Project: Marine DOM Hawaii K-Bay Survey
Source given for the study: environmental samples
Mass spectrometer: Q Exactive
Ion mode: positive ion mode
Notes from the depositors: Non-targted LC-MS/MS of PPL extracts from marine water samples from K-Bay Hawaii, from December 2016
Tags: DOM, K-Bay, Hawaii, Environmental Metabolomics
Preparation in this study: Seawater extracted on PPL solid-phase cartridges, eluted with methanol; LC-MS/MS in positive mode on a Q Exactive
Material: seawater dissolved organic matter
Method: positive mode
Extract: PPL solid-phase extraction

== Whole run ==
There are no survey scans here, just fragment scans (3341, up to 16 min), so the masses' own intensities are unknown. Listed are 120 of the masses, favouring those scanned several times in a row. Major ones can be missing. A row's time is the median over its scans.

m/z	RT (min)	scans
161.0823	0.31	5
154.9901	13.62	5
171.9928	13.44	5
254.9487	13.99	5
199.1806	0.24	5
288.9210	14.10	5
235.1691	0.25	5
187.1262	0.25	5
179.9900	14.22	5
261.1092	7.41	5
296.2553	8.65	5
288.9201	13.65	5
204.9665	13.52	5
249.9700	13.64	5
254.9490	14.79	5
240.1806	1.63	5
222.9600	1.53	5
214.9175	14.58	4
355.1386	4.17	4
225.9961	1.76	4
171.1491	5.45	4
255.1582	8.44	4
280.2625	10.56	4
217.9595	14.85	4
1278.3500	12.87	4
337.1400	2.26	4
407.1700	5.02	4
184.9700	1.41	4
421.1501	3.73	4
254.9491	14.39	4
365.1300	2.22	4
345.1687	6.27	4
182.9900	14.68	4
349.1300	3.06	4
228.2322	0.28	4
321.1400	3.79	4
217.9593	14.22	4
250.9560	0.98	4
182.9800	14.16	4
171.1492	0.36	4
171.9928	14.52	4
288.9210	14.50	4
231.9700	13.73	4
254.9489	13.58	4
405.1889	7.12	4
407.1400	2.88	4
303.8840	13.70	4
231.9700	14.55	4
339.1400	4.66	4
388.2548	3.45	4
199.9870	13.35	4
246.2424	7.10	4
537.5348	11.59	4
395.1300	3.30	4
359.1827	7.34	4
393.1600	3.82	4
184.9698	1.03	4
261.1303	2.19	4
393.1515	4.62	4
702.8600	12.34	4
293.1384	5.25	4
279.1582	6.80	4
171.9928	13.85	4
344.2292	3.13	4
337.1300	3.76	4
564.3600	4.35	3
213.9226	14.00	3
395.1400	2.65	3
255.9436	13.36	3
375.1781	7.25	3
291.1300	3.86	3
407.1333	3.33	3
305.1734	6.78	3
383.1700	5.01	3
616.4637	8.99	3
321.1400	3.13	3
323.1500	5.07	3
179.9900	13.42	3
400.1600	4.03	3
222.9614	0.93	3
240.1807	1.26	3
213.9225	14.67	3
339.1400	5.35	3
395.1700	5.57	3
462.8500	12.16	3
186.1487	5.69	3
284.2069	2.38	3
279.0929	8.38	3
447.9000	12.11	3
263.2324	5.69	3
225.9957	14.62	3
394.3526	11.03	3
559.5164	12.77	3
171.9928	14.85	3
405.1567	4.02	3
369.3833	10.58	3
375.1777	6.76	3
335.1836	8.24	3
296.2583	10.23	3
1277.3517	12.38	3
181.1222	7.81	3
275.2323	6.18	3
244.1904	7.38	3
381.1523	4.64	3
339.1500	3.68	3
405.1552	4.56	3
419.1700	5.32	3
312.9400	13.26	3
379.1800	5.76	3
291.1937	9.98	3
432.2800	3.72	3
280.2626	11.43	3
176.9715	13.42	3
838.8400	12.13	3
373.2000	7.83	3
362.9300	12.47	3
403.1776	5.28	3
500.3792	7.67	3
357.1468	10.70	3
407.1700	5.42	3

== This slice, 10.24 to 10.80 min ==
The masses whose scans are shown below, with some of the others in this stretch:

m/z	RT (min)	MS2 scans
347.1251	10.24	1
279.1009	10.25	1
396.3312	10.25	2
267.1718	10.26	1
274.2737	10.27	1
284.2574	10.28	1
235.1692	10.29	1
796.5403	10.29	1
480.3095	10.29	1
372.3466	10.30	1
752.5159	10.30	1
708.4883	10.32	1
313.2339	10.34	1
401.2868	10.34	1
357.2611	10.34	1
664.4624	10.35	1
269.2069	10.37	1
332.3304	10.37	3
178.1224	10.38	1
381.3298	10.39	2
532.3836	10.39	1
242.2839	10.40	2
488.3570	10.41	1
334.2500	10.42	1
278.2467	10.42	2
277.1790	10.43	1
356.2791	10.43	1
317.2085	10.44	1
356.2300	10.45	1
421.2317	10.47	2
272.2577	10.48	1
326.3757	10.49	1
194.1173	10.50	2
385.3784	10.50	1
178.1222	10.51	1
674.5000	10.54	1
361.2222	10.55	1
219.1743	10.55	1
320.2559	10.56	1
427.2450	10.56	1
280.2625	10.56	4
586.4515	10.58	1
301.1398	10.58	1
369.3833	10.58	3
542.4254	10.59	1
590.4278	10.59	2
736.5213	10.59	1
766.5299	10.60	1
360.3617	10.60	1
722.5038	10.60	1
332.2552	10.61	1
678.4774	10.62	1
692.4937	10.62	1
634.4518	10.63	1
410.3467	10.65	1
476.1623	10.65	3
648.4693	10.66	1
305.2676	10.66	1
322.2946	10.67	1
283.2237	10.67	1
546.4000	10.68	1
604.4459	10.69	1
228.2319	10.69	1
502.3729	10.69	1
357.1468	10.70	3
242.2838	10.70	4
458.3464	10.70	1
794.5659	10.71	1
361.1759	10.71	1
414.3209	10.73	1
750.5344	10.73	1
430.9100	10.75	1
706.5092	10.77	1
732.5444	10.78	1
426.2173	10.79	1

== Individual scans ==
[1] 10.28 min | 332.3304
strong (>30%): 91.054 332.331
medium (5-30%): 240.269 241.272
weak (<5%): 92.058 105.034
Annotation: [M]+ of C23H42N: Benzyl-dimethyl-tetradecylammonium, CCCCCCCCCCCCCC[N+](C)(C)Cc1ccccc1, or an isomer much like it. (p = 0.96). Likely class: Benzene and substituted derivatives.
Annotated peaks: m/z 332.331 precursor; m/z 240.269 C16H34N+ (loss of C7H8); m/z 91.054 C7H7+

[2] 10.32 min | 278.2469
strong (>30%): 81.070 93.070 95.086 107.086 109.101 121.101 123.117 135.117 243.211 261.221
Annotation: Ion formula C18H32NO+; adduct and structure open. (p = 0.96).
Annotated peaks: m/z 261.221 C18H29O+ (loss of NH3); m/z 243.211 C18H27+ (loss of H2O + NH3); m/z 135.117 C10H15+; m/z 123.117 C9H15+; m/z 121.101 C9H13+; m/z 109.101 C8H13+; m/z 107.086 C8H11+; m/z 95.086 C7H11+; m/z 93.070 C7H9+; m/z 81.070 C6H9+

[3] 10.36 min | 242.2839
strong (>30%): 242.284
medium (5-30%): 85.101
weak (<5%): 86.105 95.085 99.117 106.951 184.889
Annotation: Ion formula C16H36N+; adduct and structure open. (p = 1.00). Likely class: Organonitrogen compounds.
Annotated peaks: m/z 242.284 precursor; m/z 85.101 C6H13+

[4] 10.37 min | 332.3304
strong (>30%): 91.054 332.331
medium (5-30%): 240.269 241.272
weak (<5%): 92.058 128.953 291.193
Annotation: [M]+ of C23H42N: Benzyl-dimethyl-tetradecylammonium, CCCCCCCCCCCCCC[N+](C)(C)Cc1ccccc1, or an isomer much like it. (p = 0.93). Likely class: Benzene and substituted derivatives.
Annotated peaks: m/z 332.331 precursor; m/z 240.269 C16H34N+ (loss of C7H8); m/z 91.054 C7H7+

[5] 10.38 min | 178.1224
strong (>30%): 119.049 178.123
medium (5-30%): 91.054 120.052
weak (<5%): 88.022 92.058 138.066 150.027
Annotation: Ion formula C11H16NO+; adduct and structure open. (p = 1.00).
Annotated peaks: m/z 178.123 precursor; m/z 119.049 C8H7O+ (loss of C3H9N); m/z 91.054 C7H7+ (loss of C4H9NO)

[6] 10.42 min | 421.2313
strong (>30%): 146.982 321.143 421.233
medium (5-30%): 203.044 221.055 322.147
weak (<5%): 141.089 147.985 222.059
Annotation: Ion formula C18H39NaO7P+; adduct and structure open. (p = 1.00).
Annotated peaks: m/z 421.233 precursor; m/z 321.143 C12H27NaO6P+; m/z 221.055 C6H15NaO5P+; m/z 203.044 C6H13NaO4P+; m/z 146.982 C2H5NaO4P+; m/z 141.089 C6H14NaO2+

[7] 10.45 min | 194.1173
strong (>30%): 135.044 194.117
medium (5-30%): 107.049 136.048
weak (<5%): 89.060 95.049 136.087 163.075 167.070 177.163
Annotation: Ion formula C11H16NO2+; adduct and structure open. (p = 1.00).
Candidates for C11H16NO2 [M]+, with the chance of each: (4-carboxyphenyl)methyl-trimethylazanium, C[N+](C)(C)Cc1ccc(C(=O)O)cc1 (9%); C[N+](C)(C)CC(=O)c1ccc(O)cc1 (in silico) (5%); something else (86%)
Annotated peaks: m/z 194.117 precursor; m/z 163.075 C10H11O2+ (loss of CH5N); m/z 135.044 C8H7O2+ (loss of C3H9N); m/z 107.049 C7H7O+ (loss of C4H9NO); m/z 95.049 C6H7O+ (loss of C5H9NO)

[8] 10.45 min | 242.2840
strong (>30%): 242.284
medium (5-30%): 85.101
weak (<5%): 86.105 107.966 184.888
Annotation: Ion formula C16H36N+; adduct and structure open. (p = 1.00).
Annotated peaks: m/z 242.284 precursor; m/z 85.101 C6H13+

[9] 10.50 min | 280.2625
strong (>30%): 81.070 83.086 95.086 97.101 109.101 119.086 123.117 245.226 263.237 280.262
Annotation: Ion formula C18H34NO+; adduct and structure open. (p = 0.99).
Annotated peaks: m/z 280.262 precursor; m/z 263.237 C18H31O+ (loss of NH3); m/z 245.226 C18H29+ (loss of H2O + NH3); m/z 123.117 C9H15+; m/z 119.086 C9H11+; m/z 109.101 C8H13+; m/z 97.101 C7H13+; m/z 95.086 C7H11+; m/z 83.086 C6H11+; m/z 81.070 C6H9+

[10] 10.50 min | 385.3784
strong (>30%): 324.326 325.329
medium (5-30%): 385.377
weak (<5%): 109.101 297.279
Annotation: Ion C23H49N2O2+, likely [M+H]+ of C23H48N2O2; structure open. (p = 0.72).
Candidates for C23H48N2O2 [M+H]+, with the chance of each: N,N-dimethyl-3-(octadecanoylamino)propan-1-amine oxide, CCCCCCCCCCCCCCCCCC(=O)NCCC[N+](C)(C)[O-] (49%); something else (51%)
Annotated peaks: m/z 385.377 precursor; m/z 324.326 C21H42NO+ (loss of C2H7NO); m/z 297.279 C19H37O2+ (loss of C4H12N2)

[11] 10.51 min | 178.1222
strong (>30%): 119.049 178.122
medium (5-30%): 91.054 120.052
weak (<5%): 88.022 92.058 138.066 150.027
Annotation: Ion formula C11H16NO+; adduct and structure open. (p = 0.96).
Annotated peaks: m/z 178.122 precursor; m/z 119.049 C8H7O+ (loss of C3H9N); m/z 91.054 C7H7+ (loss of C4H9NO)

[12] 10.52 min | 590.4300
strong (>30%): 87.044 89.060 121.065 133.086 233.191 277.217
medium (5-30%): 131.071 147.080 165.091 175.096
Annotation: Ion C31H60NO9+, likely [M+NH4]+ of C31H56O9; structure open. (p = 0.95).
Annotated peaks: m/z 277.217 C18H29O2+; m/z 233.191 C16H25O+; m/z 175.096 C8H15O4+; m/z 165.091 C10H13O2+; m/z 147.080 C10H11O+; m/z 131.071 C6H11O3+; m/z 121.065 C8H9O+; m/z 87.044 C4H7O2+

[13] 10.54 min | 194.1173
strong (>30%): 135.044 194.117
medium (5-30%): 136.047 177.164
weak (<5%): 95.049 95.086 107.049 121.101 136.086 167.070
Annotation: Ion formula C11H16NO2+; adduct and structure open. (p = 1.00).
Candidates for C11H16NO2 [M]+, with the chance of each: (4-carboxyphenyl)methyl-trimethylazanium, C[N+](C)(C)Cc1ccc(C(=O)O)cc1 (9%); C[N+](C)(C)CC(=O)c1ccc(O)cc1 (in silico) (5%); something else (86%)
Annotated peaks: m/z 194.117 precursor; m/z 135.044 C8H7O2+ (loss of C3H9N); m/z 121.101 C9H13+ (loss of C2H3NO2); m/z 107.049 C7H7O+ (loss of C4H9NO); m/z 95.086 C7H11+ (loss of C4H5NO2); m/z 95.049 C6H7O+ (loss of C5H9NO)

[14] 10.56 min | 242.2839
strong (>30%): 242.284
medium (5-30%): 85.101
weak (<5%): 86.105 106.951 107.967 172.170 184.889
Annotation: Ion formula C16H36N+; adduct and structure open. (p = 0.99). Likely class: Organonitrogen compounds.
Annotated peaks: m/z 242.284 precursor; m/z 85.101 C6H13+

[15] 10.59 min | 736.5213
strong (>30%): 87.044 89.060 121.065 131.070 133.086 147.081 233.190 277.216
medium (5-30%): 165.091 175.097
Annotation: Ion C38H74NO12+, likely [M+NH4]+ of C38H70O12; structure open. (p = 0.88).
Candidates for C38H70O12 [M+NH4]+, with the chance of each: CCCCCCCCCc1ccc(OCCOCCOCCOCCOCCOCCOCCOCCOCCOCCOCCOC)cc1 (18%); something else (82%)
Annotated peaks: m/z 277.216 C18H29O2+; m/z 233.190 C16H25O+; m/z 175.097 C8H15O4+; m/z 165.091 C10H13O2+; m/z 147.081 C10H11O+; m/z 133.086 C6H13O3+; m/z 131.070 C6H11O3+; m/z 121.065 C8H9O+; m/z 89.060 C4H9O2+; m/z 87.044 C4H7O2+

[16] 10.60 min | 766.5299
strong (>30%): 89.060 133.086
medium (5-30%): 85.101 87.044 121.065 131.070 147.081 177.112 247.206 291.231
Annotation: Tentatively CCCCCCCCCc1ccc(OCCOCCOCCOCCOCCOCCOCCOCCOCCOCCOCCOCCO)cc1 or a related isomer (C39H72O13, [M+NH4]+). (p = 0.52).
Candidates for C39H72O13 [M+NH4]+, with the chance of each: CCCCCCCCCc1ccc(OCCOCCOCCOCCOCCOCCOCCOCCOCCOCCOCCOCCO)cc1 (33%); CCCCCCC(C)(C)c1ccc(OCCOCCOCCOCCOCCOCCOCCOCCOCCOCCOCCOCCO)cc1 (4%); something else (63%)
Annotated peaks: m/z 291.231 C19H31O2+; m/z 247.206 C17H27O+; m/z 177.112 C8H17O4+; m/z 147.081 C10H11O+; m/z 133.086 C6H13O3+; m/z 131.070 C6H11O3+; m/z 121.065 C8H9O+; m/z 89.060 C4H9O2+; m/z 87.044 C4H7O2+; m/z 85.101 C6H13+

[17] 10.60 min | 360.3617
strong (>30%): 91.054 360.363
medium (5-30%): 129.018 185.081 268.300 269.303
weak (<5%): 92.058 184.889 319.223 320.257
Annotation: [M]+ of C25H46N; probably Cetalkonium, CCCCCCCCCCCCCCCC[N+](C)(C)Cc1ccccc1 or a near isomer. This scan alone may not settle the call. (p = 0.83).
Annotated peaks: m/z 360.363 precursor; m/z 268.300 C18H38N+ (loss of C7H8); m/z 91.054 C7H7+

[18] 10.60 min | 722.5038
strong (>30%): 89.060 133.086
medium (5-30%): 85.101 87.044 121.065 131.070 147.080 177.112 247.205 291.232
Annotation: Tentatively CCCCCCCCCc1ccc(OCCOCCOCCOCCOCCOCCOCCOCCOCCOCCOCCO)cc1 or a related isomer (C37H68O12, [M+NH4]+). (p = 0.52). Likely class: Phenol ethers.
Candidates for C37H68O12 [M+NH4]+, with the chance of each: CCCCCCCCCc1ccc(OCCOCCOCCOCCOCCOCCOCCOCCOCCOCCOCCO)cc1 (34%); CCCCCCC(C)(C)c1ccc(OCCOCCOCCOCCOCCOCCOCCOCCOCCOCCOCCO)cc1 (9%); CCC(C)CCC(CC)c1ccc(OCCOCCOCCOCCOCCOCCOCCOCCOCCOCCOCCO)cc1 (4%); something else (53%)
Annotated peaks: m/z 291.232 C19H31O2+; m/z 247.205 C17H27O+; m/z 177.112 C8H17O4+; m/z 147.080 C10H11O+; m/z 133.086 C6H13O3+; m/z 131.070 C6H11O3+; m/z 121.065 C8H9O+; m/z 89.060 C4H9O2+; m/z 87.044 C4H7O2+; m/z 85.101 C6H13+

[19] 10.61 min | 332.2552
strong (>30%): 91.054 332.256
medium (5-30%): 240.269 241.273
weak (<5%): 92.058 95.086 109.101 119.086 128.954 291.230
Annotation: Small ions: 95.086 C7H11+, 91.054 C7H7+. No formula scored well. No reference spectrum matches.

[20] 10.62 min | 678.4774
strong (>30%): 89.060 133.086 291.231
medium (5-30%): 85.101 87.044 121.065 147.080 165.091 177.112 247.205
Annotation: Tentatively CCCCCCCCCc1ccc(OCCOCCOCCOCCOCCOCCOCCOCCOCCOCCO)cc1 or a related isomer (C35H64O11, [M+NH4]+). (p = 0.52).
Candidates for C35H64O11 [M+NH4]+, with the chance of each: CCCCCCCCCc1ccc(OCCOCCOCCOCCOCCOCCOCCOCCOCCOCCO)cc1 (18%); CCCCCCC(C)(C)c1ccc(OCCOCCOCCOCCOCCOCCOCCOCCOCCOCCO)cc1 (14%); CC(C)CC(C)CC(C)c1ccc(OCCOCCOCCOCCOCCOCCOCCOCCOCCOCCO)cc1 (6%); something else (62%)
Annotated peaks: m/z 291.231 C19H31O2+; m/z 247.205 C17H27O+; m/z 177.112 C8H17O4+; m/z 165.091 C10H13O2+; m/z 147.080 C10H11O+; m/z 133.086 C6H13O3+; m/z 121.065 C8H9O+; m/z 89.060 C4H9O2+; m/z 87.044 C4H7O2+; m/z 85.101 C6H13+

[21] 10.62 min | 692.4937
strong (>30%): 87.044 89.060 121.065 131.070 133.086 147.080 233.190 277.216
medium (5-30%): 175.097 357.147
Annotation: Ion C36H70NO11+, likely [M+NH4]+ of C36H66O11; structure open. This scan alone may not settle the call. (p = 0.84).
Annotated peaks: m/z 277.216 C18H29O2+; m/z 233.190 C16H25O+; m/z 175.097 C8H15O4+; m/z 147.080 C10H11O+; m/z 133.086 C6H13O3+; m/z 131.070 C6H11O3+; m/z 121.065 C8H9O+; m/z 89.060 C4H9O2+; m/z 87.044 C4H7O2+

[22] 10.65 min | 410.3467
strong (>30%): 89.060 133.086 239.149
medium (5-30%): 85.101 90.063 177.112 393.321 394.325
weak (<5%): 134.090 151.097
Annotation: Tentatively 2-[2-[2-[2-(2-undecoxyethoxy)ethoxy]ethoxy]ethoxy]ethanol, CCCCCCCCCCCOCCOCCOCCOCCOCCO or a related isomer (C21H44O6, [M+NH4]+). (p = 0.66).
Annotated peaks: m/z 393.321 C21H45O6+ (loss of NH3); m/z 239.149 C10H23O6+; m/z 151.097 C6H15O4+; m/z 85.101 C6H13+

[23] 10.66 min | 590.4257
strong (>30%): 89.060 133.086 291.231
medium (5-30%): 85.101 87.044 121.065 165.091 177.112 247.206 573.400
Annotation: Tentatively CCCCCCCCCc1ccc(OCCOCCOCCOCCOCCOCCOCCOCCO)cc1 or a related isomer (C31H56O9, [M+NH4]+). (p = 0.52).
Candidates for C31H56O9 [M+NH4]+, with the chance of each: CCCCCCCCCc1ccc(OCCOCCOCCOCCOCCOCCOCCOCCO)cc1 (30%); CCCCCCC(C)(C)c1ccc(OCCOCCOCCOCCOCCOCCOCCOCCO)cc1 (20%); something else (50%)
Annotated peaks: m/z 573.400 C31H57O9+ (loss of NH3); m/z 291.231 C19H31O2+; m/z 247.206 C17H27O+; m/z 165.091 C10H13O2+; m/z 121.065 C8H9O+; m/z 87.044 C4H7O2+; m/z 85.101 C6H13+

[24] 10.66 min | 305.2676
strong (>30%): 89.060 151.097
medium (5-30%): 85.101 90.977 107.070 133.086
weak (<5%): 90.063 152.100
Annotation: Tentatively 2-[2-(2-undecoxyethoxy)ethoxy]ethanol, CCCCCCCCCCCOCCOCCOCCO or a related isomer (C17H36O4, [M+H]+). (p = 0.63).
Annotated peaks: m/z 151.097 C6H15O4+; m/z 107.070 C4H11O3+; m/z 85.101 C6H13+

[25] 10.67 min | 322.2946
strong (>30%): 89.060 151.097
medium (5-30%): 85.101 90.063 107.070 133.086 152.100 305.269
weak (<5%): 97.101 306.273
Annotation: Appears at about the same time as scan 24, and the two masses fit one molecule, C17H36O4, as [M+H]+ there and [M+NH4]+ here. Tentatively 2-[2-(2-undecoxyethoxy)ethoxy]ethanol, CCCCCCCCCCCOCCOCCOCCO or a related isomer (C17H36O4, [M+NH4]+). (p = 0.69).
Annotated peaks: m/z 305.269 C17H37O4+ (loss of NH3); m/z 151.097 C6H15O4+; m/z 107.070 C4H11O3+; m/z 85.101 C6H13+

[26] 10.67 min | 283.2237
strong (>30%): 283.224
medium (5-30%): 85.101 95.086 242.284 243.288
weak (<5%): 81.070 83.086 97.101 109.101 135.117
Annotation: Best ion formula, uncertain: C15H32NaO3+. This ion alone may not settle the call.

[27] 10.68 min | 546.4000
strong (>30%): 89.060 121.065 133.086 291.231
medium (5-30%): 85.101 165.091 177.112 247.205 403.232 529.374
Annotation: Tentatively CCCCCCCCCc1ccc(OCCOCCOCCOCCOCCOCCOCCO)cc1 or a related isomer (C29H52O8, [M+NH4]+). (p = 0.52).
Candidates for C29H52O8 [M+NH4]+, with the chance of each: CCCCCCCCCc1ccc(OCCOCCOCCOCCOCCOCCOCCO)cc1 (22%); CCCCCCC(C)(C)c1ccc(OCCOCCOCCOCCOCCOCCOCCO)cc1 (18%); something else (60%)
Annotated peaks: m/z 529.374 C29H53O8+ (loss of NH3); m/z 403.232 C20H35O8+; m/z 291.231 C19H31O2+; m/z 247.205 C17H27O+; m/z 165.091 C10H13O2+; m/z 121.065 C8H9O+; m/z 85.101 C6H13+

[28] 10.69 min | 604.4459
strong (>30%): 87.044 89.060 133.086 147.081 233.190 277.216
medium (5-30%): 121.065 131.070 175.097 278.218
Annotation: Ion C32H62NO9+, likely [M+NH4]+ of C32H58O9; structure open. This scan alone may not settle the call. (p = 0.84).
Annotated peaks: m/z 277.216 C18H29O2+; m/z 233.190 C16H25O+; m/z 175.097 C8H15O4+; m/z 147.081 C10H11O+; m/z 131.070 C6H11O3+; m/z 121.065 C8H9O+; m/z 87.044 C4H7O2+

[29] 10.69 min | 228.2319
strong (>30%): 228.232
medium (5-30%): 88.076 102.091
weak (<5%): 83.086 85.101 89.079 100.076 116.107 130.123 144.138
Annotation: [M+H]+ of C14H29NO; probably Tetradecanamide, CCCCCCCCCCCCCC(N)=O or a near isomer. (p = 0.81). Likely class: Fatty Acyls.
Annotated peaks: m/z 228.232 precursor; m/z 144.138 C8H18NO+ (loss of C6H12); m/z 130.123 C7H16NO+ (loss of C7H14); m/z 116.107 C6H14NO+; m/z 102.091 C5H12NO+; m/z 100.076 C5H10NO+; m/z 88.076 C4H10NO+; m/z 85.101 C6H13+; m/z 83.086 C6H11+

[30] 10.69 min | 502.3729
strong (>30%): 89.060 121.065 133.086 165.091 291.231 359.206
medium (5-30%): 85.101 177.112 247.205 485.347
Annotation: Ion C27H52NO7+, likely [M+NH4]+ of C27H48O7; structure open. (p = 0.99).
Candidates for C27H48O7 [M+NH4]+, with the chance of each: CCCCCCC(C)(C)c1ccc(OCCOCCOCCOCCOCCOCCO)cc1 (21%); CCCCCCCCCc1ccc(OCCOCCOCCOCCOCCOCCO)cc1 (14%); something else (65%)
Annotated peaks: m/z 485.347 C27H49O7+ (loss of NH3); m/z 359.206 C18H31O7+; m/z 247.205 C17H27O+; m/z 165.091 C10H13O2+; m/z 121.065 C8H9O+; m/z 85.101 C6H13+

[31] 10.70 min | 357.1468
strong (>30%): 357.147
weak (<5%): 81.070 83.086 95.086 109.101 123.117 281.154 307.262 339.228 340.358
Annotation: Small ions: 123.117 C9H15+, 109.101 C8H13+, 95.086 C7H11+, 83.086 C6H11+, 81.070 C6H9+. No formula scored well. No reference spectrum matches.

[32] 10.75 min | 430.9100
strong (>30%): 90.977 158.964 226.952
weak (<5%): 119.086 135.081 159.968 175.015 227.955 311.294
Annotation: Reads as salt cluster ion. (p = 0.80)

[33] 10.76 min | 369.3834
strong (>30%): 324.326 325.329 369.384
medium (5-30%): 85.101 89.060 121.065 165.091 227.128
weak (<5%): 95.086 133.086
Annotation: Tentatively Stearamidopropyl dimethylamine, CCCCCCCCCCCCCCCCCC(=O)NCCCN(C)C or a related isomer (C23H48N2O, [M+H]+). (p = 0.62).
Annotated peaks: m/z 369.384 precursor; m/z 324.326 C21H42NO+ (loss of C2H7N); m/z 85.101 C6H13+

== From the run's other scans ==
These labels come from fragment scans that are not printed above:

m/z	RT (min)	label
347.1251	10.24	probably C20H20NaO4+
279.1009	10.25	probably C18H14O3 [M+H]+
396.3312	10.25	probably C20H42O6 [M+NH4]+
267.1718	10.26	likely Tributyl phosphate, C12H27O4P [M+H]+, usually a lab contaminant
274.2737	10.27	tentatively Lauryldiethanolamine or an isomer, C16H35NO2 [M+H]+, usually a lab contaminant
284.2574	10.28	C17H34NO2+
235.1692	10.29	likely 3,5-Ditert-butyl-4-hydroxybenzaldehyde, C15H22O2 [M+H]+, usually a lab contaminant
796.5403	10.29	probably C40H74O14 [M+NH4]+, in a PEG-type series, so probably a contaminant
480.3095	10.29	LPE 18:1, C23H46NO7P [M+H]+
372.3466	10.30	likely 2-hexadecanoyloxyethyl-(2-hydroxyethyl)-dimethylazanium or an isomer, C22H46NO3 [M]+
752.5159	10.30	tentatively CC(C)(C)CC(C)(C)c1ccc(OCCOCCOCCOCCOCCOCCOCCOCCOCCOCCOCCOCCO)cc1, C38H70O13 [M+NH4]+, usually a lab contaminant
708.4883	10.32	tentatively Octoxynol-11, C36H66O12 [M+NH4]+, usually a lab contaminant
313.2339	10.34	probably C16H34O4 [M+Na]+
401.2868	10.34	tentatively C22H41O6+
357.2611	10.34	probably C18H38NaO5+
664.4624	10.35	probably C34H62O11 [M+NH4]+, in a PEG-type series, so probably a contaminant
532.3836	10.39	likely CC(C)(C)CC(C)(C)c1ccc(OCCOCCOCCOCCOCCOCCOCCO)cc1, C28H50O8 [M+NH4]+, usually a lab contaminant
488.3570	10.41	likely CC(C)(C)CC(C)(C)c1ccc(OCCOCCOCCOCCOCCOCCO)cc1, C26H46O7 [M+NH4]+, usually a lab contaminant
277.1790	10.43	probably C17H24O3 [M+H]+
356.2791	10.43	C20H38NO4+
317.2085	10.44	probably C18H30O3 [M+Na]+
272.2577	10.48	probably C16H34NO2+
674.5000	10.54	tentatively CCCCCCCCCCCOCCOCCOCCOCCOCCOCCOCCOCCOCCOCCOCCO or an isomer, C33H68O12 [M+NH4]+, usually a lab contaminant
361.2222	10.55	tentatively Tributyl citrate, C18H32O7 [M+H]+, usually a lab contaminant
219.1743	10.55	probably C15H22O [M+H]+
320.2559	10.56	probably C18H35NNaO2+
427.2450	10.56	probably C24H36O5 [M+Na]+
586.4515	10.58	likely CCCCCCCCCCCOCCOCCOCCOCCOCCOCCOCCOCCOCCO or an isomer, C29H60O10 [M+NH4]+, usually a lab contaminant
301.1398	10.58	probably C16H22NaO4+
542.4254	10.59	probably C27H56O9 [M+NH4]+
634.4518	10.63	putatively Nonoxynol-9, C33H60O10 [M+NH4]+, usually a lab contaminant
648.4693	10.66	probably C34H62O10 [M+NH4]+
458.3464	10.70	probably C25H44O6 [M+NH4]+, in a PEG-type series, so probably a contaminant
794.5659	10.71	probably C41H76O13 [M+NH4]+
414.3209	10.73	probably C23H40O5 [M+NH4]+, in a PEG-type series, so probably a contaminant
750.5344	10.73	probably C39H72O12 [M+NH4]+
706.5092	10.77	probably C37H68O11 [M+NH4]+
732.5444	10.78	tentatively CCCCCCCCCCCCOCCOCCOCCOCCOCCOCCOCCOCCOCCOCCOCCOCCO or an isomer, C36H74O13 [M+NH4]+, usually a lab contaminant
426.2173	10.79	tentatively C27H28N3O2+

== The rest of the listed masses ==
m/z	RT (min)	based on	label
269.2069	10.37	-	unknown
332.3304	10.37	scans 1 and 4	Benzyl-dimethyl-tetradecylammonium or an isomer, C23H42N [M]+, usually a lab contaminant
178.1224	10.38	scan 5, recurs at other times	C11H16NO+ (perhaps background, or a peak's tail)
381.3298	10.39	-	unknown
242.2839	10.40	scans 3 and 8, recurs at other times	C16H36N+ (perhaps background, or a peak's tail)
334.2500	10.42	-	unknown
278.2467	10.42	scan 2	C18H32NO+
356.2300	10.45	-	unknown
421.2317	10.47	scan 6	C18H39NaO7P+
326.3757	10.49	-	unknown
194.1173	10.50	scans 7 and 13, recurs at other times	C11H16NO2+ (perhaps background, or a peak's tail)
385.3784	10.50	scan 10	probably C23H48N2O2 [M+H]+
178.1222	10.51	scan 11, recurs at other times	C11H16NO+ (perhaps background, or a peak's tail)
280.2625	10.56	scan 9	C18H34NO+
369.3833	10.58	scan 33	tentatively Stearamidopropyl dimethylamine or an isomer, C23H48N2O [M+H]+, usually a lab contaminant
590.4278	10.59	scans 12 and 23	tentatively CCCCCCCCCc1ccc(OCCOCCOCCOCCOCCOCCOCCOCCO)cc1 or an isomer, C31H56O9 [M+NH4]+, usually a lab contaminant
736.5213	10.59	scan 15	probably C38H70O12 [M+NH4]+
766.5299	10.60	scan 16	tentatively CCCCCCCCCc1ccc(OCCOCCOCCOCCOCCOCCOCCOCCOCCOCCOCCOCCO)cc1 or an isomer, C39H72O13 [M+NH4]+, usually a lab contaminant
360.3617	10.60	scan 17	likely Cetalkonium or an isomer, C25H46N [M]+, usually a lab contaminant
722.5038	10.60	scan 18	tentatively CCCCCCCCCc1ccc(OCCOCCOCCOCCOCCOCCOCCOCCOCCOCCOCCO)cc1 or an isomer, C37H68O12 [M+NH4]+, usually a lab contaminant
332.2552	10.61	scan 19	unknown
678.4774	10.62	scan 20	tentatively CCCCCCCCCc1ccc(OCCOCCOCCOCCOCCOCCOCCOCCOCCOCCO)cc1 or an isomer, C35H64O11 [M+NH4]+, usually a lab contaminant
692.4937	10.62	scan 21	probably C36H66O11 [M+NH4]+
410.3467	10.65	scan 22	tentatively 2-[2-[2-[2-(2-undecoxyethoxy)ethoxy]ethoxy]ethoxy]ethanol or an isomer, C21H44O6 [M+NH4]+, usually a lab contaminant
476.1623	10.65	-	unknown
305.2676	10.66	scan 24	tentatively 2-[2-(2-undecoxyethoxy)ethoxy]ethanol or an isomer, C17H36O4 [M+H]+, usually a lab contaminant
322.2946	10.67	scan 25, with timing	probably [M+NH4]+ of the molecule that gives 305.2676 (tentatively 2-[2-(2-undecoxyethoxy)ethoxy]ethanol or an isomer), usually a lab contaminant
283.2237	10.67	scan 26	tentatively C15H32NaO3+
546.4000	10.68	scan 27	tentatively CCCCCCCCCc1ccc(OCCOCCOCCOCCOCCOCCOCCO)cc1 or an isomer, C29H52O8 [M+NH4]+, usually a lab contaminant
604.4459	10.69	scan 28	probably C32H58O9 [M+NH4]+
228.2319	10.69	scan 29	likely Tetradecanamide or an isomer, C14H29NO [M+H]+, usually a lab contaminant
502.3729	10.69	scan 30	probably C27H48O7 [M+NH4]+, in a PEG-type series, so probably a contaminant
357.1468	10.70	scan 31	unknown
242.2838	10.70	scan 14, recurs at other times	C16H36N+ (perhaps background, or a peak's tail)
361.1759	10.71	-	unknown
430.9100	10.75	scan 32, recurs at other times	probably a salt cluster ion (perhaps background, or a peak's tail)

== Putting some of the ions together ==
- At 10.66 min, 2 masses probably come from one molecule, tentatively 2-[2-(2-undecoxyethoxy)ethoxy]ethanol or an isomer (C17H36O4), usually a lab contaminant: 305.2676 [M+H]+ and 322.2946 [M+NH4]+.